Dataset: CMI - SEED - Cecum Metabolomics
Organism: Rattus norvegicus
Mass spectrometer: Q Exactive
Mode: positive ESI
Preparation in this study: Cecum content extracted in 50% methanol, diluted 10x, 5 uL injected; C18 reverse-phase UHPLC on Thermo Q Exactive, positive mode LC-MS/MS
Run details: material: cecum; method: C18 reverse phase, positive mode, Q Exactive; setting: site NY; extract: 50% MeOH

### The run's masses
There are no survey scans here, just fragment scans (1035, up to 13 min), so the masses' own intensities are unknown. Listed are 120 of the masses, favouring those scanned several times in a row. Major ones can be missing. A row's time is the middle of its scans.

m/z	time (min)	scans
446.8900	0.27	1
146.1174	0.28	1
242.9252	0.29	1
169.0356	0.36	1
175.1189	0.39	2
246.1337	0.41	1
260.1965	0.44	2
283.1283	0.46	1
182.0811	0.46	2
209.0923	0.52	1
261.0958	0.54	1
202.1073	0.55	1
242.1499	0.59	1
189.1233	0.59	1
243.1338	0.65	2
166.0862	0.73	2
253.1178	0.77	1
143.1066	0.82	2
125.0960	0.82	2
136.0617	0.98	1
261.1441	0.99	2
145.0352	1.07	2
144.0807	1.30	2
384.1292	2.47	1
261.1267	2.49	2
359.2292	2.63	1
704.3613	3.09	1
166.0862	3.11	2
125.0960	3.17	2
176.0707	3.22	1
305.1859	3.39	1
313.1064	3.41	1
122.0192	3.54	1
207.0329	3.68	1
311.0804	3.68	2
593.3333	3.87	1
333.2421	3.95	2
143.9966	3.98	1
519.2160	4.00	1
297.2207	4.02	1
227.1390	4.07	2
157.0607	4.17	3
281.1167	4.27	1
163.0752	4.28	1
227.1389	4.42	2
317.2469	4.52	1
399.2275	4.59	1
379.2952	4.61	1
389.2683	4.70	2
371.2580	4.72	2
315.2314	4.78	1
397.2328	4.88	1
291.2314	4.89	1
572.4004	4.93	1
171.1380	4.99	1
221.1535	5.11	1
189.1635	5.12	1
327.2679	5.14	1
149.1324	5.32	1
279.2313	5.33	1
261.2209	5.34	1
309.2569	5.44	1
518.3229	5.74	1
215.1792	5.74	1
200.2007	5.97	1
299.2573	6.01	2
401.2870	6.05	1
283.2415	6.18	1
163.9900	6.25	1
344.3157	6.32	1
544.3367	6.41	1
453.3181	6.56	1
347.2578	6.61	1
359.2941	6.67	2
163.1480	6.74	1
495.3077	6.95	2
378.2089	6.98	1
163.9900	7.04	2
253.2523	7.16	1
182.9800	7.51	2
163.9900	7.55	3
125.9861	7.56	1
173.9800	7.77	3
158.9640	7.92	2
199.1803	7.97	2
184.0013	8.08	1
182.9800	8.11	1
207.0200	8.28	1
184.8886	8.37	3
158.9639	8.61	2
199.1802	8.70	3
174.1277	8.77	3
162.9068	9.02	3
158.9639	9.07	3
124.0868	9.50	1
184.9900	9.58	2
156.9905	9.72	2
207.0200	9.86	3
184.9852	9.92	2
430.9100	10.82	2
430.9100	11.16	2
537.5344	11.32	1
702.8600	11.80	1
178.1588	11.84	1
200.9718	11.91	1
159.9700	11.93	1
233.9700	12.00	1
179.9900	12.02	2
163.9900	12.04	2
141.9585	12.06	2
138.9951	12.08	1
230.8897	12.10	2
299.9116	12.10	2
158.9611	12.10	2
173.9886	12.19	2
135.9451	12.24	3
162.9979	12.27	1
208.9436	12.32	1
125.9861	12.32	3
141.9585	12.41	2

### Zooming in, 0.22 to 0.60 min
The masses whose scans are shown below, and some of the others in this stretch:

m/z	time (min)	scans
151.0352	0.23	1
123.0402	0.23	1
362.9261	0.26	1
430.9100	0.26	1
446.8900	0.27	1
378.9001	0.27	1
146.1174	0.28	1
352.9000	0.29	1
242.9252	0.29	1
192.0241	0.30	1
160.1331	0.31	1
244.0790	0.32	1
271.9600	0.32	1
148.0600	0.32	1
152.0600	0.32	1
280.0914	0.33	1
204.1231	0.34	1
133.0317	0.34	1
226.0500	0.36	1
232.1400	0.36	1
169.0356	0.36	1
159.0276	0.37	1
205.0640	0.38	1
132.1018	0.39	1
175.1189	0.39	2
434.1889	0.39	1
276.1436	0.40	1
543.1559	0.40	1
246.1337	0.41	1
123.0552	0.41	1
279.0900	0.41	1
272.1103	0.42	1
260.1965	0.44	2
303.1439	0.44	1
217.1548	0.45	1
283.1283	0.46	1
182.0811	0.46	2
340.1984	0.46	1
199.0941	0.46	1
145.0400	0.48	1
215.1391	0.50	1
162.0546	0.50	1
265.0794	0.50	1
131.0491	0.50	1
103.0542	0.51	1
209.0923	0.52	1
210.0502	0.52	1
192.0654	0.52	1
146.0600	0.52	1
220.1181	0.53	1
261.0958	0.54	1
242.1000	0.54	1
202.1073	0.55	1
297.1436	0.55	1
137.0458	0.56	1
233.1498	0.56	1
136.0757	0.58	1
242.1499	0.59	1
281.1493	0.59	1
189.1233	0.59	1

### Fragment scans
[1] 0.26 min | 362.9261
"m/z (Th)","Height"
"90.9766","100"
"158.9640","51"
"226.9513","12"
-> Likely salt cluster ion. (p = 0.94)

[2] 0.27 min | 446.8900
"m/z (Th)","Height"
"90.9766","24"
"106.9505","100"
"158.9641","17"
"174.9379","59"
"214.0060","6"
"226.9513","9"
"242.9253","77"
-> Likely inorganic or metal-containing ion. (p = 0.80)

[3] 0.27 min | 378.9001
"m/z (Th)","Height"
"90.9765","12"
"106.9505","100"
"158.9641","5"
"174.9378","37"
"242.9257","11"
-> Likely inorganic or metal-containing ion. (p = 0.80)

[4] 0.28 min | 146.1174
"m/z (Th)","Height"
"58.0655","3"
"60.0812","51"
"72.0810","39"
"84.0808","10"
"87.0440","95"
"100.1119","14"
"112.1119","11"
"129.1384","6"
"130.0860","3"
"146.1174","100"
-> The ion is C7H16NO2+. (p = 1.00).
Peak formulas, by exact mass: 146.1174 C7H16NO2+ (precursor); 100.1119 C6H14N+ loss of CH2O2; 87.0440 C4H7O2+ loss of C3H9N; 84.0808 C5H10N+ loss of C2H6O2; 72.0810 C4H10N+ loss of C3H6O2; 60.0812 C3H10N+ loss of C4H6O2

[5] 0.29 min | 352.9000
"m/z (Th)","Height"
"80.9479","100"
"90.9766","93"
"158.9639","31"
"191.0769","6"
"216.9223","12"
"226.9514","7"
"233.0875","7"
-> Likely inorganic or metal-containing ion. (p = 0.80)

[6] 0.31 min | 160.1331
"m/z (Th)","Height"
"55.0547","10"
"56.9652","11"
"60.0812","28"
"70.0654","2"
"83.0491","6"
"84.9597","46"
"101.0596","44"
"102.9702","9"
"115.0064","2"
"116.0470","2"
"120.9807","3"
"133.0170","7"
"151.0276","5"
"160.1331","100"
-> The ion is C8H18NO2+. (p = 1.00).
Peak formulas, by exact mass: 160.1331 C8H18NO2+ (precursor); 101.0596 C5H9O2+ loss of C3H9N; 83.0491 C5H7O+; 70.0654 C4H8N+ loss of C4H10O2; 60.0812 C3H10N+; 55.0547 C4H7+

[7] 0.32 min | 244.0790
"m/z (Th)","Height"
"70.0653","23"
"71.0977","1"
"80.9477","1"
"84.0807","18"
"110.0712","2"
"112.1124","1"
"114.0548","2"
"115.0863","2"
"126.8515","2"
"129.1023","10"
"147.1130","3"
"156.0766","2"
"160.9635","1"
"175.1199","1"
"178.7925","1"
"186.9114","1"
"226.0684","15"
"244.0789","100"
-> The ion is C8H15NNaO6+. Another ion of the same compound would help confirm this. (p = 0.94).
Peak formulas, by exact mass: 244.0789 C8H15NNaO6+ (precursor); 226.0684 C8H13NNaO5+ loss of H2O; 114.0548 C5H8NO2+; 84.0807 C5H10N+; 70.0653 C4H8N+

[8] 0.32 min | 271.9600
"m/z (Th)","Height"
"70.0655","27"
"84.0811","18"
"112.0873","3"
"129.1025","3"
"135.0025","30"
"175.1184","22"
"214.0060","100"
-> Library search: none. No formula scored well. Small ions: 70.0655 C4H8N+. Commonly read as 70.0655 (proline immonium), though other structures fit.

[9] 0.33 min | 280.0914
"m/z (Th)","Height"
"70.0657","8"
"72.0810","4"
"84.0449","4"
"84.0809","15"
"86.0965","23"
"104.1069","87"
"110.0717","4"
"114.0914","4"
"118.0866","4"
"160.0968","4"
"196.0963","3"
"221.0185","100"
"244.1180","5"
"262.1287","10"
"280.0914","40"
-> Best structure, with high confidence: Glycero-3-phosphocholine, C[N+](C)(C)CCOP(=O)([O-])OCC(O)CO (C8H20NO6P, [M+Na]+). (p = 0.95). Class: Glycerophospholipids.
Possible structures for C8H20NO6P [M+Na]+ (probability): Glycero-3-phosphocholine, C[N+](C)(C)CCOP(=O)([O-])OCC(O)CO, p=95%; none of these, p=5%
Peak formulas, by exact mass: 280.0914 C8H20NNaO6P+ (precursor); 221.0185 C5H11NaO6P+ loss of C3H9N; 160.0968 C7H14NO3+; 118.0866 C5H12NO2+; 114.0914 C6H12NO+; 104.1069 C5H14NO+ choline; 86.0965 C5H12N+; 84.0809 C5H10N+; 70.0657 C4H8N+

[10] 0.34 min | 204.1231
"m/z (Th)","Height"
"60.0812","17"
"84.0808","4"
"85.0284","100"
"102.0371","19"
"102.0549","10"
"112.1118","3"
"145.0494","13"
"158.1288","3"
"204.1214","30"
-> The ion is C9H18NO4+. (p = 1.00).
Peak formulas, by exact mass: 204.1214 C9H18NO4+ (precursor); 145.0494 C6H9O4+ loss of C3H9N; 102.0549 C4H8NO2+; 85.0284 C4H5O2+; 84.0808 C5H10N+; 60.0812 C3H10N+

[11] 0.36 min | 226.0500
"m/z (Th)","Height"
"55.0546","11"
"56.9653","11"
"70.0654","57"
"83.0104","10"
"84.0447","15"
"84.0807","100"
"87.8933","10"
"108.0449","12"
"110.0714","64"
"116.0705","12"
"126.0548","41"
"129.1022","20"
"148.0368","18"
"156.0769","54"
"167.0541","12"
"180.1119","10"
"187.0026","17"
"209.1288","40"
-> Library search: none. No formula scored well. Small ions: 110.0714 C5H8N3+, 84.0447 C4H6NO+, 70.0654 C4H8N+, 55.0546 C4H7+. Commonly read as 110.0714 (histidine immonium), 84.0447 (glutamate or glutamine fragment), 70.0654 (proline immonium), though other structures fit.

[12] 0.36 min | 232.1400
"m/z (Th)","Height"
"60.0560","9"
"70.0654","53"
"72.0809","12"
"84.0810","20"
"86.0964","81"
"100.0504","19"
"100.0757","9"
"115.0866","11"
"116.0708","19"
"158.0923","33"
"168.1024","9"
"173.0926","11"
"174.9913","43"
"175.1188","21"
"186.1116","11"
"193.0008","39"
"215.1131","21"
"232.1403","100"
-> C8H18N5O3+; most likely C8H17N5O3 as [M+H]+. No structure assigned. (p = 0.85). Class: Carboxylic acids and derivatives.
Possible structures for C8H17N5O3 [M+H]+ (probability): Gly-Arg, N=C(N)NCCCC(NC(=O)CN)C(=O)O, p=33%; Arginylglycine, N=C(N)NCCCC(N)C(=O)NCC(=O)O, p=7%; none of these, p=60%
Peak formulas, by exact mass: 232.1403 C8H18N5O3+ (precursor); 215.1131 C8H15N4O3+ loss of NH3; 175.1188 C6H15N4O2+ loss of C2H3NO; 173.0926 C7H13N2O3+ loss of CH5N3; 158.0923 C6H12N3O2+ loss of C2H6N2O; 116.0708 C5H10NO2+; 115.0866 C5H11N2O+; 100.0757 C5H10NO+; 100.0504 C3H6N3O+; 86.0964 C5H12N+; 84.0810 C5H10N+; 72.0809 C4H10N+; 70.0654 C4H8N+

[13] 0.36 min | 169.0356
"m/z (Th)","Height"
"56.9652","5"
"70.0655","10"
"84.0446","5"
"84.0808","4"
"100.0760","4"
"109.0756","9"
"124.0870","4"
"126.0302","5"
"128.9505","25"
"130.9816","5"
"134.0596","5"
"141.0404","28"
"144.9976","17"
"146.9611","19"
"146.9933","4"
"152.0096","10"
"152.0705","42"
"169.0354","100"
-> Tentative composition C5H5N4O3+.

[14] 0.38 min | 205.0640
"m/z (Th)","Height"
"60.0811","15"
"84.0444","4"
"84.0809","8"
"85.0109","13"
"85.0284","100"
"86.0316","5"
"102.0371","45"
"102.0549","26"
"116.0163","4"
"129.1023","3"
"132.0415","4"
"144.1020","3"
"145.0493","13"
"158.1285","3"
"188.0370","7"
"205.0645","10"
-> The ion is C7H13N2O3S+. (p = 0.99). Class: Carboxylic acids and derivatives.
Possible structures for C7H12N2O3S [M+H]+ (probability): 2-[(2-methyl-1,3-thiazolidine-4-carbonyl)amino]acetic acid, CC1NC(C(=O)NCC(=O)O)CS1, p=8%; C=CSCC(N)C(=O)NCC(=O)O (in silico), p=4%; none of these, p=88%
Peak formulas, by exact mass: 205.0645 C7H13N2O3S+ (precursor); 188.0370 C7H10NO3S+ loss of NH3; 116.0163 C4H6NOS+ loss of C3H7NO2; 102.0549 C4H8NO2+; 102.0371 C4H8NS+; 85.0284 C4H5O2+; 85.0109 C4H5S+; 84.0809 C5H10N+; 60.0811 C3H10N+

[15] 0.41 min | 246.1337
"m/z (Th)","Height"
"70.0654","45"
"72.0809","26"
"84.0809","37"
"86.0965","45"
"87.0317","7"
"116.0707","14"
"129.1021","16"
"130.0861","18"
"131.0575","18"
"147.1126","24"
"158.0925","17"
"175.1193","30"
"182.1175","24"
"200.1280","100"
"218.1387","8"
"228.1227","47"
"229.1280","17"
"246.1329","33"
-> The ion is C11H20NO5+. (p = 0.99). Class: Carboxylic acids and derivatives.
Peak formulas, by exact mass: 246.1329 C11H20NO5+ (precursor); 228.1227 C11H18NO4+ loss of H2O; 218.1387 C10H20NO4+ loss of CO; 200.1280 C10H18NO3+ loss of CH2O2; 182.1175 C10H16NO2+ loss of CH2O2 + H2O; 130.0861 C6H12NO2+; 116.0707 C5H10NO2+; 86.0965 C5H12N+; 84.0809 C5H10N+; 72.0809 C4H10N+; 70.0654 C4H8N+

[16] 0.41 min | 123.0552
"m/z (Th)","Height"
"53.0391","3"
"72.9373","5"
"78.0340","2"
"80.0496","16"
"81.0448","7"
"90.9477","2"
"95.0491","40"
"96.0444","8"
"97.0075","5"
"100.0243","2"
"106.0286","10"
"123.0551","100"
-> Best structure, with high confidence: Nicotinamide, NC(=O)c1cccnc1 (C6H6N2O, [M+H]+).

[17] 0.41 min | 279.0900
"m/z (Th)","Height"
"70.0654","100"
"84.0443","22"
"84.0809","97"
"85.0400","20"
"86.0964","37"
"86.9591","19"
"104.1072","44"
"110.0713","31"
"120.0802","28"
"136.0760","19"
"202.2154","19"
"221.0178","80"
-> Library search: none. No formula scored well. Small ions: 136.0760 C8H10NO+, 120.0802 C8H10N+, 110.0713 C5H8N3+, 86.0964 C5H12N+, 85.0400 C3H5N2O+, 84.0809 C5H10N+, 84.0443 C4H6NO+, 70.0654 C4H8N+. Commonly read as 136.0760 (tyrosine immonium), 120.0802 (phenylalanine immonium), 110.0713 (histidine immonium), though other structures fit.

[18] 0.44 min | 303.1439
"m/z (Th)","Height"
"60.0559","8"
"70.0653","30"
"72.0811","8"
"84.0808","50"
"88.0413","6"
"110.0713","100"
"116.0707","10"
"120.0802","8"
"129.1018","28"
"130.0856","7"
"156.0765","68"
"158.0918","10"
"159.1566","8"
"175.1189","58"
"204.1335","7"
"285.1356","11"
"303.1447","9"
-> C15H19N4O3+; most likely C15H18N4O3 as [M+H]+. No structure assigned. (p = 0.88).
Possible structures for C15H18N4O3 [M+H]+ (probability): Histidinyl-Phenylalanine, NC(Cc1cnc[nH]1)C(=O)NC(Cc1ccccc1)C(=O)O, p=16%; Phe-his, NC(Cc1ccccc1)C(=O)NC(Cc1cnc[nH]1)C(=O)O, p=6%; none of these, p=78%
Peak formulas, by exact mass: 303.1447 C15H19N4O3+ (precursor); 285.1356 C15H17N4O2+ loss of H2O; 158.0918 C6H12N3O2+; 156.0765 C6H10N3O2+; 130.0856 C6H12NO2+; 129.1018 C6H13N2O+; 120.0802 C8H10N+; 116.0707 C5H10NO2+; 110.0713 C5H8N3+; 84.0808 C5H10N+; 72.0811 C4H10N+; 70.0653 C4H8N+

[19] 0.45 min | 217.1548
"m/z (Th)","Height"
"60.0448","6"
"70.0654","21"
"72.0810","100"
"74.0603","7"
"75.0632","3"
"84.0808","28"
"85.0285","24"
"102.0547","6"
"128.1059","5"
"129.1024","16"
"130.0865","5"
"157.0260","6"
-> C10H21N2O3+; most likely C10H20N2O3 as [M+H]+. No structure assigned. (p = 0.97). Class: Carboxylic acids and derivatives.
Possible structures for C10H20N2O3 [M+H]+ (probability): Valylvaline, CC(C)C(N)C(=O)NC(C(=O)O)C(C)C, p=18%; 2-(2-aminopentanoylamino)-3-methylbutanoic acid, CCCC(N)C(=O)NC(C(=O)O)C(C)C, p=4%; none of these, p=78%
Peak formulas, by exact mass: 130.0865 C6H12NO2+ loss of C4H9NO; 129.1024 C6H13N2O+ loss of C4H8O2; 102.0547 C4H8NO2+; 85.0285 C4H5O2+; 84.0808 C5H10N+; 74.0603 C3H8NO+; 72.0810 C4H10N+; 70.0654 C4H8N+; 60.0448 C2H6NO+

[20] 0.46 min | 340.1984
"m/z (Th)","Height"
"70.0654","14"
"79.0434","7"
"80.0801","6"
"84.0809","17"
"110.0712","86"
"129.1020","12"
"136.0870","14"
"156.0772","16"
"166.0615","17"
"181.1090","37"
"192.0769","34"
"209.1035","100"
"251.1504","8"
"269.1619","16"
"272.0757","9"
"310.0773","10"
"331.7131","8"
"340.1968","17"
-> C15H26N5O4+; most likely C15H25N5O4 as [M+H]+. No structure assigned. (p = 0.97). Class: Polypeptides.
Possible structures for C15H25N5O4 [M+H]+ (probability): CCC(C)C(NC(=O)C(Cc1cnc[nH]1)NC(=O)C(C)N)C(=O)O, p=14%; CC(C)CC(NC(=O)C(Cc1cnc[nH]1)NC(=O)C(C)N)C(=O)O, p=13%; none of these, p=73%
Peak formulas, by exact mass: 340.1968 C15H26N5O4+ (precursor); 251.1504 C12H19N4O2+ loss of C3H7NO2; 209.1035 C9H13N4O2+; 192.0769 C9H10N3O2+; 181.1090 C8H13N4O+; 166.0615 C7H8N3O2+; 156.0772 C6H10N3O2+; 136.0870 C7H10N3+; 129.1020 C6H13N2O+; 110.0712 C5H8N3+; 84.0809 C5H10N+; 70.0654 C4H8N+

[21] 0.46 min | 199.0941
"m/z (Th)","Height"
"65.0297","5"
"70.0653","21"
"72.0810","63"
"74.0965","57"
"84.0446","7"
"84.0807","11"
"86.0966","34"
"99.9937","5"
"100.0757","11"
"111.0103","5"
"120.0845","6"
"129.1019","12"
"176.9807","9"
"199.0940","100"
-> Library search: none. No formula scored well. Small ions: 129.1019 C6H13N2O+, 70.0653 C4H8N+. Commonly read as 70.0653 (proline immonium), though other structures fit.

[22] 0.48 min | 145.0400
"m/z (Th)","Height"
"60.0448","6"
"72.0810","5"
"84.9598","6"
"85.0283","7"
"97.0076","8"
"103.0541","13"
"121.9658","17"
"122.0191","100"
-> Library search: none. No formula scored well.

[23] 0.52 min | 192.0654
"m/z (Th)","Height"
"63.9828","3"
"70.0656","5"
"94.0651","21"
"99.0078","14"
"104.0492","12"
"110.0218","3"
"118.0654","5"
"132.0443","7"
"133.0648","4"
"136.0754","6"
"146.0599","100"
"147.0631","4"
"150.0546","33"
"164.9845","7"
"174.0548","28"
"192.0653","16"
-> The ion is C10H10NO3+. (p = 1.00).
Peak formulas, by exact mass: 192.0653 C10H10NO3+ (precursor); 174.0548 C10H8NO2+ loss of H2O; 150.0546 C8H8NO2+ loss of C2H2O; 146.0599 C9H8NO+ loss of CH2O2; 136.0754 C8H10NO+ loss of C2O2; 133.0648 C9H9O+ loss of CHNO2; 132.0443 C8H6NO+ loss of C2H4O2; 118.0654 C8H8N+ loss of C2H2O3; 104.0492 C7H6N+ loss of C3H4O3; 99.0078 C4H3O3+ loss of C6H7N; 94.0651 C6H8N+ loss of C4H2O3

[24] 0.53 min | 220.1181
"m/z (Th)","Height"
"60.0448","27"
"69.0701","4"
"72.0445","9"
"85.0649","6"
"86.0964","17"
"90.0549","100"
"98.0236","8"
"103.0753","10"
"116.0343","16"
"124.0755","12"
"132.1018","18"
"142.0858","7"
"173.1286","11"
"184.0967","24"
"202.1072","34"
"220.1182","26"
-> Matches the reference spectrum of pantothenic acid. Formula C9H17NO5, ion [M+H]+, structure CC(C)(CO)C(O)C(=O)NCCC(=O)O. No standard was run, so an isomer is possible. Compound class: Organooxygen compounds.
Peak formulas, by exact mass: 220.1182 C9H18NO5+ (precursor); 202.1072 C9H16NO4+ loss of H2O; 184.0967 C9H14NO3+ loss of 2 H2O; 142.0858 C7H12NO2+ loss of C2H6O3; 124.0755 C7H10NO+; 116.0343 C4H6NO3+; 103.0753 C5H11O2+; 98.0236 C4H4NO2+; 90.0549 C3H8NO2+; 86.0964 C5H12N+; 85.0649 C5H9O+; 72.0445 C3H6NO+; 69.0701 C5H9+

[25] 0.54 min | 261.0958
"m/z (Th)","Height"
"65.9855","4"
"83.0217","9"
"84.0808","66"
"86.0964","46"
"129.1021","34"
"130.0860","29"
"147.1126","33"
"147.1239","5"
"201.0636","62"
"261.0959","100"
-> Tentative composition C14H14NO4+. The selected precursor is its M+1 isotope peak.

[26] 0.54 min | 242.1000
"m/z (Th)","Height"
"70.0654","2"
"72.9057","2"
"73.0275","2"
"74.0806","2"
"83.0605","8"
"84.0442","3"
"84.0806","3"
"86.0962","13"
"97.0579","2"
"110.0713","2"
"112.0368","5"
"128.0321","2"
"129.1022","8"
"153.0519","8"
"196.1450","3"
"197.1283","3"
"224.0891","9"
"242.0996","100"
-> Elutes with scan 24, and together they fit one molecule, C9H17NO5, as [M+H]+ there and [M+Na]+ here. Likely pantothenic acid, CC(C)(CO)C(O)C(=O)NCCC(=O)O (C9H17NO5, [M+Na]+). (p = 0.85). Class: Organooxygen compounds.
Possible structures for C9H17NO5 [M+Na]+ (probability): pantothenic acid, CC(C)(CO)C(O)C(=O)NCCC(=O)O, p=85%; none of these, p=15%
Peak formulas, by exact mass: 242.0996 C9H17NNaO5+ (precursor); 224.0891 C9H15NNaO4+ loss of H2O; 153.0519 C6H10NaO3+ loss of C3H7NO2; 128.0321 C3H7NNaO3+; 112.0368 C3H7NNaO2+; 86.0962 C5H12N+; 84.0806 C5H10N+; 84.0442 C4H6NO+; 73.0275 C3H5O2+; 70.0654 C4H8N+

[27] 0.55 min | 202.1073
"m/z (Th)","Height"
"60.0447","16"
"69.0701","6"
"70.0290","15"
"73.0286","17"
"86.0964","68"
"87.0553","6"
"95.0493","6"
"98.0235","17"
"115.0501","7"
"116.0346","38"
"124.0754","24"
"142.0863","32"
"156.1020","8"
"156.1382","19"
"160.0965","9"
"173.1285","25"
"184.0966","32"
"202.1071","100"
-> Comes out with scan 24, and together they fit one molecule, C9H17NO5, as [M+H]+ there and [M+H-H2O]+ here. The ion is then C9H16NO4+.
Peak formulas, by exact mass: 202.1071 C9H16NO4+ (precursor); 184.0966 C9H14NO3+ loss of H2O; 160.0965 C7H14NO3+ loss of C2H2O; 156.1020 C8H14NO2+ loss of CH2O2; 142.0863 C7H12NO2+ loss of C2H4O2; 124.0754 C7H10NO+ loss of C2H6O3; 116.0346 C4H6NO3+ loss of C5H10O; 98.0235 C4H4NO2+; 95.0493 C6H7O+; 86.0964 C5H12N+; 73.0286 C3H5O2+; 70.0290 C3H4NO+; 69.0701 C5H9+; 60.0447 C2H6NO+

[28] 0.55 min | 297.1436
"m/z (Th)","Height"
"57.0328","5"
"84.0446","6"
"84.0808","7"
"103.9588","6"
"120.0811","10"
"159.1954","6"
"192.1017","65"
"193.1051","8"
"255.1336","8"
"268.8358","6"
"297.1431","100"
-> C14H21N2O5+; most likely C14H20N2O5 as [M+H]+. No structure assigned. A better scan would help confirm this. (p = 0.88).
Possible structures for C14H20N2O5 [M+H]+ (probability): CC(=O)NC(CCCCn1cc(O)c(=O)cc1C)C(=O)O (in silico), p=6%; CC(=O)NC(CCCCn1ccc(=O)c(O)c1C)C(=O)O (in silico), p=4%; CC(=O)NC(CCCCNCC(=O)c1ccco1)C(=O)O (in silico), p=3%; none of these, p=87%
Peak formulas, by exact mass: 297.1431 C14H21N2O5+ (precursor); 255.1336 C12H19N2O4+ loss of C2H2O; 192.1017 C11H14NO2+; 120.0811 C8H10N+; 84.0808 C5H10N+; 84.0446 C4H6NO+; 57.0328 C3H5O+

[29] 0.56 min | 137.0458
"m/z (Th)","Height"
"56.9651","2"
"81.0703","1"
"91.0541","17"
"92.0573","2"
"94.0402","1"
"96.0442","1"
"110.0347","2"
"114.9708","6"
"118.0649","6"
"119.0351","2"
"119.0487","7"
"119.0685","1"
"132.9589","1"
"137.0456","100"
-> The ion is C5H5N4O+.

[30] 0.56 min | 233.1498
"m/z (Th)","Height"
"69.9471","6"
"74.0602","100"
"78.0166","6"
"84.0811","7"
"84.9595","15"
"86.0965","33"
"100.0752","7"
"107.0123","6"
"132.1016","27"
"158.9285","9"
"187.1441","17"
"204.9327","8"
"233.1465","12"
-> C10H21N2O4+; most likely C10H20N2O4 as [M+H]+. No structure assigned. (p = 0.94). Class: Carboxylic acids and derivatives.
Peak formulas, by exact mass: 187.1441 C9H19N2O2+ loss of CH2O2; 132.1016 C6H14NO2+; 100.0752 C5H10NO+; 86.0965 C5H12N+; 84.0811 C5H10N+; 74.0602 C3H8NO+

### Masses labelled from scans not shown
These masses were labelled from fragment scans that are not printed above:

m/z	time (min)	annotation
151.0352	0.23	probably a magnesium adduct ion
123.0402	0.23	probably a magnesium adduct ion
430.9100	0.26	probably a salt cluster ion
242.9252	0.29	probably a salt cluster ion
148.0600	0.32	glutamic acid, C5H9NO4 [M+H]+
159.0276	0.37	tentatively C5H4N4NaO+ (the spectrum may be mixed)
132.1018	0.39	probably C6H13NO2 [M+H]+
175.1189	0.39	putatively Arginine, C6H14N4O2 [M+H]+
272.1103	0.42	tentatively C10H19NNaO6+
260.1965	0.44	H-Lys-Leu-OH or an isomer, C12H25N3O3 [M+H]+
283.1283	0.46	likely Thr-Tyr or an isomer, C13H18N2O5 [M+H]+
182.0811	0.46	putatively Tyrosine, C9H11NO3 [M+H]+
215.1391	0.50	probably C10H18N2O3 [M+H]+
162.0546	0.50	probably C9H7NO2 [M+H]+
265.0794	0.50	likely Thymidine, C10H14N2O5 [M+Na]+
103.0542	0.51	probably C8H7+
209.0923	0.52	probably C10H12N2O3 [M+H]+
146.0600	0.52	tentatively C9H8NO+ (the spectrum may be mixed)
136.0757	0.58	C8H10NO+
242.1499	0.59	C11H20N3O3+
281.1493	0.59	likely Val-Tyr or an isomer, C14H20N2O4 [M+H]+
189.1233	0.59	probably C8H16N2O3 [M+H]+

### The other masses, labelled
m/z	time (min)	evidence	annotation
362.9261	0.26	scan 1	probably a salt cluster ion
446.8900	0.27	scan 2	probably an inorganic or metal-containing ion
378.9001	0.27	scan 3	probably an inorganic or metal-containing ion
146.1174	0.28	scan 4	C7H16NO2+
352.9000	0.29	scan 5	probably an inorganic or metal-containing ion
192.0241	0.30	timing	probably [M+2Na-H]+ of the molecule that gives 148.0600 (glutamic acid)
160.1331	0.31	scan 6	C8H18NO2+
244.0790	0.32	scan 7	probably C8H15NNaO6+
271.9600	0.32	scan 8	unlabelled
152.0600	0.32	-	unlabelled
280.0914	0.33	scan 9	Glycero-3-phosphocholine, C8H20NO6P [M+Na]+
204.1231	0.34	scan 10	C9H18NO4+
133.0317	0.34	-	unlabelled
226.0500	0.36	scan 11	unlabelled
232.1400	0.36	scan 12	probably C8H17N5O3 [M+H]+
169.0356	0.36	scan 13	tentatively C5H5N4O3+
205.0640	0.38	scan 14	C7H13N2O3S+
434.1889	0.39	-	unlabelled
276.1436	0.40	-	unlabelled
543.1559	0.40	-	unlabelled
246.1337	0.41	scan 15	C11H20NO5+
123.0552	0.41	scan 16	likely Nicotinamide, C6H6N2O [M+H]+
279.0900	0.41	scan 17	unlabelled
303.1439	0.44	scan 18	probably C15H18N4O3 [M+H]+
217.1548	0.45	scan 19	probably C10H20N2O3 [M+H]+
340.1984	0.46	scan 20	probably C15H25N5O4 [M+H]+
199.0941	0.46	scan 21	unlabelled
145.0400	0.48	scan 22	unlabelled
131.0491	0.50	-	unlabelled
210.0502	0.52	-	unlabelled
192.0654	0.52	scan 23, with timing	probably [M+H-NH3]+ of the molecule that gives 209.0923 (C10H12N2O3)
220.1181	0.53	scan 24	putatively pantothenic acid, C9H17NO5 [M+H]+
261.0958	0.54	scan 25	perhaps an isotope peak of C14H14NO4+
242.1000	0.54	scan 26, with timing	probably [M+Na]+ of the molecule that gives 220.1181 (putatively pantothenic acid)
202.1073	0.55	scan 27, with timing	probably [M+H-H2O]+ of the molecule that gives 220.1181 (putatively pantothenic acid)
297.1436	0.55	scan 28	probably C14H20N2O5 [M+H]+
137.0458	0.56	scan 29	probably C5H5N4O+
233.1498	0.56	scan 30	probably C10H20N2O4 [M+H]+

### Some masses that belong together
- At 0.32 min, 2 masses probably come from one molecule, glutamic acid (C5H9NO4): 148.0600 [M+H]+ and 192.0241 [M+2Na-H]+.
- At 0.52 min, 2 masses probably come from one molecule, C10H12N2O3: 209.0923 [M+H]+ and 192.0654 [M+H-NH3]+.
- At 0.53 min, 3 masses probably come from one molecule, putatively pantothenic acid (C9H17NO5): 220.1181 [M+H]+, 242.1000 [M+Na]+ and 202.1073 [M+H-H2O]+.